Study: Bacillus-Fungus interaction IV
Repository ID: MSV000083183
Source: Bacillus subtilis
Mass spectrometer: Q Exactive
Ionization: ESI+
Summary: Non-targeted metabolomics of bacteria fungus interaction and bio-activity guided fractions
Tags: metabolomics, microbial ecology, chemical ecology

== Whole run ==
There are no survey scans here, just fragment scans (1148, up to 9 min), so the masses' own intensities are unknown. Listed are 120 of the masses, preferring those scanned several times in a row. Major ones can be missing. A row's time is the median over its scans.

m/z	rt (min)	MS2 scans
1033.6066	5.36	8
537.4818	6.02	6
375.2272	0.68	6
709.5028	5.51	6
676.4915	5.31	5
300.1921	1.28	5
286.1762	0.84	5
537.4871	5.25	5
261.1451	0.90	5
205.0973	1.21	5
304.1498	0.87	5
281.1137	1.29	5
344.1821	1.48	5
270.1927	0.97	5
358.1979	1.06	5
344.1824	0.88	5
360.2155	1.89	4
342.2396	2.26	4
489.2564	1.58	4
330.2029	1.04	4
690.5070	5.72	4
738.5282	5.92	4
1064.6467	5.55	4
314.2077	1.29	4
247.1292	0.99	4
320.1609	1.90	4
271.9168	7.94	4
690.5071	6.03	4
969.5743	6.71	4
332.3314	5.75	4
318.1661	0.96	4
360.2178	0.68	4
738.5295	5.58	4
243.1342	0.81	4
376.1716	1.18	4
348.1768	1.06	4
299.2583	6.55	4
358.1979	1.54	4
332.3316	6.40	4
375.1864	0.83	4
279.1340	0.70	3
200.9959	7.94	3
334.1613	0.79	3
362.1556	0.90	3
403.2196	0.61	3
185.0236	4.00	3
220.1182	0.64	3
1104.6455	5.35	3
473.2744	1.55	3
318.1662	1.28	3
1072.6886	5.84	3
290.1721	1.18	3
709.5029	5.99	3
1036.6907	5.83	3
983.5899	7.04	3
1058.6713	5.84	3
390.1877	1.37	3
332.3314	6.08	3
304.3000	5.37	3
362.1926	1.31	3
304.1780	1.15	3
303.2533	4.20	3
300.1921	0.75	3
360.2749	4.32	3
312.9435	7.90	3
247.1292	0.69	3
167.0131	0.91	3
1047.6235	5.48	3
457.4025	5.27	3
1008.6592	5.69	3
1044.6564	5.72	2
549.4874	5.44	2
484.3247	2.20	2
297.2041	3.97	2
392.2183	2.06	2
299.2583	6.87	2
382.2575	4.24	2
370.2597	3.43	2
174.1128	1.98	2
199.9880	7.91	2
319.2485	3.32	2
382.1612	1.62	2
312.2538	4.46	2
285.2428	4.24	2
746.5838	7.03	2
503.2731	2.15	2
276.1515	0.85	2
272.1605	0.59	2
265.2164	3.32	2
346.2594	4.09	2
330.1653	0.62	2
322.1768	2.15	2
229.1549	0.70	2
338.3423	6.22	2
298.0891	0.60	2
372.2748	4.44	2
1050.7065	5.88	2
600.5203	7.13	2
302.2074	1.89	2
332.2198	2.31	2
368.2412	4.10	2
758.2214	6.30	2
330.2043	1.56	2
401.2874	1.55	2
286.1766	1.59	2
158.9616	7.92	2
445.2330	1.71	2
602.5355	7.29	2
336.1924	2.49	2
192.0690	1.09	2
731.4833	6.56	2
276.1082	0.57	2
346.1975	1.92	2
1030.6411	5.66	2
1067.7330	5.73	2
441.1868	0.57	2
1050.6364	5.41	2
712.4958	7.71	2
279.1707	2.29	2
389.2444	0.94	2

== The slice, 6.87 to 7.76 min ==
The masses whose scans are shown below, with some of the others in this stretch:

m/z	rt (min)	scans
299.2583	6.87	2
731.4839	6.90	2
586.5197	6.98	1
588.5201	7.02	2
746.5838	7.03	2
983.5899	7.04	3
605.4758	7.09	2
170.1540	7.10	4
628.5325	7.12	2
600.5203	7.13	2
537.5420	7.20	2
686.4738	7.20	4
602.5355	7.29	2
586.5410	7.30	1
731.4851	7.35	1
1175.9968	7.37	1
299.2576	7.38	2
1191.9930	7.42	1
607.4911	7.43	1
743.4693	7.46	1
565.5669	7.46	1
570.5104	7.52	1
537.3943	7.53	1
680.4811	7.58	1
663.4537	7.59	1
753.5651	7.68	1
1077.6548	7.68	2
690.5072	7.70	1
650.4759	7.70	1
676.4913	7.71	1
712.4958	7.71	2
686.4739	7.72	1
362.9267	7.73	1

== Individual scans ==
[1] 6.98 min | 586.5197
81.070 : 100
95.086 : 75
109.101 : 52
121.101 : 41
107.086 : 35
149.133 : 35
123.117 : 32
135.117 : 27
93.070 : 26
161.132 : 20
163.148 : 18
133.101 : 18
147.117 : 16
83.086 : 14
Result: Composition C38H68NO3+; not identified further.
Fragment ions:
- 163.148: C12H19+
- 161.132: C12H17+
- 149.133: C11H17+
- 147.117: C11H15+
- 135.117: C10H15+
- 133.101: C10H13+
- 123.117: C9H15+
- 121.101: C9H13+
- 109.101: C8H13+
- 107.086: C8H11+
- 95.086: C7H11+
- 93.070: C7H9+
- 83.086: C6H11+
- 81.070: C6H9+

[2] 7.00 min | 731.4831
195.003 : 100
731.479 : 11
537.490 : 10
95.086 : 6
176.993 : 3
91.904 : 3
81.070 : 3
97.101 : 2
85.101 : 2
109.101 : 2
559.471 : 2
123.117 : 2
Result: C37H73NaO10P+; most likely C37H73O10P as [M+Na]+. No structure assigned.
Fragment ions:
- 731.479: C37H73NaO10P+ (precursor)
- 537.490: C34H65O4+
- 195.003: C3H9NaO6P+
- 95.086: C7H11+

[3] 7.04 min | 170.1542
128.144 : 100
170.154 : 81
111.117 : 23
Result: C10H20NO+; most likely C10H19NO as [M+H]+. No structure assigned.
Fragment ions:
- 170.154: C10H20NO+ (precursor)
- 128.144: C8H18N+
- 111.117: C8H15+

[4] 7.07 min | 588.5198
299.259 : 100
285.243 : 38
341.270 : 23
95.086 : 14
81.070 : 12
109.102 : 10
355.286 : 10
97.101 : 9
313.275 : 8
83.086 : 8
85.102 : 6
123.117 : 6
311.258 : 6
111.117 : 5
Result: C34H70NO6+; most likely C34H66O6 as [M+NH4]+. No structure assigned.
Fragment ions:
- 311.258: C19H35O3+
- 299.259: C18H35O3+
- 285.243: C17H33O3+
- 123.117: C9H15+
- 111.117: C8H15+
- 109.102: C8H13+
- 97.101: C7H13+
- 95.086: C7H11+
- 85.102: C6H13+
- 83.086: C6H11+
- 81.070: C6H9+

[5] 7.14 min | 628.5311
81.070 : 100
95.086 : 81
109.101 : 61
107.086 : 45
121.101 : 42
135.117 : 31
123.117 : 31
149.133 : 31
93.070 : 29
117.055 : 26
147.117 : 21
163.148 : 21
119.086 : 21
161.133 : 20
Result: C40H70NO4+; most likely C40H66O4 as [M+NH4]+. No structure assigned.
Fragment ions:
- 163.148: C12H19+
- 161.133: C12H17+
- 149.133: C11H17+
- 147.117: C11H15+
- 135.117: C10H15+
- 123.117: C9H15+
- 121.101: C9H13+
- 119.086: C9H11+
- 117.055: C5H9O3+
- 109.101: C8H13+
- 107.086: C8H11+
- 95.086: C7H11+
- 93.070: C7H9+
- 81.070: C6H9+

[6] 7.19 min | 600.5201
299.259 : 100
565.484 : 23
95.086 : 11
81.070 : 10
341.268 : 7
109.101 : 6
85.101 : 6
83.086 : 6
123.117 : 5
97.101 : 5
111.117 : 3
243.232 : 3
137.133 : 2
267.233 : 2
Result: C35H70NO6+; most likely C35H66O6 as [M+NH4]+. No structure assigned.
Fragment ions:
- 565.484: C35H65O5+
- 341.268: C20H37O4+
- 299.259: C18H35O3+
- 123.117: C9H15+
- 109.101: C8H13+
- 97.101: C7H13+
- 95.086: C7H11+
- 85.101: C6H13+
- 83.086: C6H11+
- 81.070: C6H9+

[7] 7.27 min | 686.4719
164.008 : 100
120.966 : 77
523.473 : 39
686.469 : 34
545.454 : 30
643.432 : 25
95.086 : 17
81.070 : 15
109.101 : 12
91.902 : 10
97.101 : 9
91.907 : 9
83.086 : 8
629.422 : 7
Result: C35H70NNaO8P+; most likely C35H70NO8P as [M+Na]+. No structure assigned.
Fragment ions:
- 686.469: C35H70NNaO8P+ (precursor)
- 643.432: C33H65NaO8P+
- 545.454: C33H62NaO4+
- 523.473: C33H63O4+
- 164.008: C2H8NNaO4P+
- 109.101: C8H13+
- 97.101: C7H13+
- 95.086: C7H11+
- 83.086: C6H11+
- 81.070: C6H9+

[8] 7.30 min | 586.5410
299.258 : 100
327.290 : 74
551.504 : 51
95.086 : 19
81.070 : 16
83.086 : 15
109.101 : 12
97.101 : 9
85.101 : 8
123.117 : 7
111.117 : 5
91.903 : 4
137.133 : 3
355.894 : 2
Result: Fragments are those of a diacylglycerol. Mass fits DG 15:0_17:0, C35H68O5, as [M+NH4]+. Branching and the place of the chain on the backbone are not determined.
Fragment ions:
- 551.504: C35H67O4+
- 327.290: C20H39O3+
- 299.258: C18H35O3+
- 123.117: C9H15+
- 111.117: C8H15+
- 109.101: C8H13+
- 97.101: C7H13+
- 95.086: C7H11+
- 85.101: C6H13+
- 83.086: C6H11+
- 81.070: C6H9+

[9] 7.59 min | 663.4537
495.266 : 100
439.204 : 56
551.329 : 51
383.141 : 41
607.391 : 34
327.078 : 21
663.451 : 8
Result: Neutral formula C42H63O4P ([M+H]+); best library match Tris(2,4-di-tert-butylphenyl)phosphate, SMILES CC(C)(C)c1ccc(OP(=O)(Oc2ccc(C(C)(C)C)cc2C(C)(C)C)Oc2ccc(C(C)(C)C)cc2C(C)(C)C)c(C(C)(C)C)c1.
Fragment ions:
- 663.451: C42H64O4P+ (precursor)
- 607.391: C38H56O4P+
- 551.329: C34H48O4P+
- 495.266: C30H40O4P+
- 439.204: C26H32O4P+
- 383.141: C22H24O4P+

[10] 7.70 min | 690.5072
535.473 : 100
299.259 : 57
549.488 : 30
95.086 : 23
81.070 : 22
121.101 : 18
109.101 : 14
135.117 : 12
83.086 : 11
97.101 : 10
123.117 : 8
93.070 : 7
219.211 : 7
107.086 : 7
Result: Composition C37H73NO8P+; not identified further.
Fragment ions:
- 549.488: C35H65O4+
- 535.473: C34H63O4+
- 299.259: C18H35O3+
- 219.211: C16H27+
- 135.117: C10H15+
- 123.117: C9H15+
- 121.101: C9H13+
- 109.101: C8H13+
- 107.086: C8H11+
- 97.101: C7H13+
- 95.086: C7H11+
- 93.070: C7H9+
- 83.086: C6H11+
- 81.070: C6H9+

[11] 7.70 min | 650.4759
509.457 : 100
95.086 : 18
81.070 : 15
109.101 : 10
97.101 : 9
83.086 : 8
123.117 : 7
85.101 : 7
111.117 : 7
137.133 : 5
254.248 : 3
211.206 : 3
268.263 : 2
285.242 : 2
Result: PE 29:0, C34H68NO8P, [M+H]+; phosphatidylethanolamine by its class-specific fragments. Sum composition; the individual chains are not resolved.
Fragment ions:
- 509.457: C32H61O4+
- 137.133: C10H17+
- 123.117: C9H15+
- 111.117: C8H15+
- 109.101: C8H13+
- 97.101: C7H13+
- 95.086: C7H11+
- 85.101: C6H13+
- 83.086: C6H11+
- 81.070: C6H9+

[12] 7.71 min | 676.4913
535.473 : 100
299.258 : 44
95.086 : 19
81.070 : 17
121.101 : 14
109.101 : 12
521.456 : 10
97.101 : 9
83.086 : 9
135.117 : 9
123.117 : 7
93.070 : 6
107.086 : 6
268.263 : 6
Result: Level 3: PE 31:1 | C36H70NO8P | [M+H]+.
Fragment ions:
- 535.473: C34H63O4+
- 521.456: C33H61O4+
- 299.258: C18H35O3+
- 268.263: C17H34NO+
- 135.117: C10H15+
- 123.117: C9H15+
- 121.101: C9H13+
- 109.101: C8H13+
- 107.086: C8H11+
- 97.101: C7H13+
- 95.086: C7H11+
- 93.070: C7H9+
- 83.086: C6H11+
- 81.070: C6H9+

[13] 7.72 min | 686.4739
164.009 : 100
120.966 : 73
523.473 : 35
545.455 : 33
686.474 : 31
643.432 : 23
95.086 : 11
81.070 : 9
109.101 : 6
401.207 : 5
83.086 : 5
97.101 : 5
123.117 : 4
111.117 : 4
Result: C35H70NNaO8P+; most likely C35H70NO8P as [M+Na]+. No structure assigned.
Fragment ions:
- 686.474: C35H70NNaO8P+ (precursor)
- 643.432: C33H65NaO8P+
- 545.455: C33H62NaO4+
- 523.473: C33H63O4+
- 401.207: C18H35NaO6P+
- 164.009: C2H8NNaO4P+
- 123.117: C9H15+
- 109.101: C8H13+
- 97.101: C7H13+
- 95.086: C7H11+
- 83.086: C6H11+
- 81.070: C6H9+

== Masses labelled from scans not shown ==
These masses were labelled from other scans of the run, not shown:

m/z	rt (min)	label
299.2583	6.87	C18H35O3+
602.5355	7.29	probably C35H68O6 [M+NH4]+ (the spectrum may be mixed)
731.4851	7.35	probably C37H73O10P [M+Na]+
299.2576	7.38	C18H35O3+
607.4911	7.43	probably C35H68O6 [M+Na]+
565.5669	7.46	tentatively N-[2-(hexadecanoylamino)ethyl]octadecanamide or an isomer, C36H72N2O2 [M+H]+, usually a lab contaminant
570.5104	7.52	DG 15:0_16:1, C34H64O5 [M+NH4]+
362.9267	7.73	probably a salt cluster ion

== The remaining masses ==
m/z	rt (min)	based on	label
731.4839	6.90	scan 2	probably C37H73O10P [M+Na]+
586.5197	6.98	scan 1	C38H68NO3+
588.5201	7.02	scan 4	probably C34H66O6 [M+NH4]+
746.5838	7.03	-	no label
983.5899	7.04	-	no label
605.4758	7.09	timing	probably [M+Na]+ of the molecule that gives 600.5203 (C35H66O6)
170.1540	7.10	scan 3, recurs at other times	probably C10H19NO [M+H]+ (perhaps background, or a peak's tail)
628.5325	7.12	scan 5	probably C40H66O4 [M+NH4]+
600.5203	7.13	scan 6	probably C35H66O6 [M+NH4]+
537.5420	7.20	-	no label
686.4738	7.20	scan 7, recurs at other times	probably C35H70NO8P [M+Na]+ (perhaps background, or a peak's tail)
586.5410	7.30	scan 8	DG 15:0_17:0, C35H68O5 [M+NH4]+
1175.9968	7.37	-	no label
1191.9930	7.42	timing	probably [2M+Na]+ of the molecule that gives 607.4911 (C35H68O6)
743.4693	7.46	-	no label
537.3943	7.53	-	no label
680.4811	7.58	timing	probably [M+NH4]+ of the molecule that gives 663.4537 (putatively Tris(2,4-di-tert-butylphenyl)phosphate), usually a lab contaminant
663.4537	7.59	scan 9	putatively Tris(2,4-di-tert-butylphenyl)phosphate, C42H63O4P [M+H]+, usually a lab contaminant
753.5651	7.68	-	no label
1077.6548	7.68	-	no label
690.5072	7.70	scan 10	C37H73NO8P+
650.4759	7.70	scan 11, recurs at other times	PE 29:0, C34H68NO8P [M+H]+ (perhaps background, or a peak's tail)
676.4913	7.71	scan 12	PE 31:1, C36H70NO8P [M+H]+
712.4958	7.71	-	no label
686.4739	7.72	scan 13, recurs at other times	probably C35H70NO8P [M+Na]+ (perhaps background, or a peak's tail)

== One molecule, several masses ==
- At 7.13 min, 2 masses probably come from one molecule, C35H66O6: 600.5203 [M+NH4]+ and 605.4758 [M+Na]+.
- At 7.43 min, 2 masses probably come from one molecule, C35H68O6: 607.4911 [M+Na]+ and 1191.9930 [2M+Na]+.
- At 7.59 min, 2 masses probably come from one molecule, putatively Tris(2,4-di-tert-butylphenyl)phosphate (C42H63O4P), usually a lab contaminant: 663.4537 [M+H]+ and 680.4811 [M+NH4]+.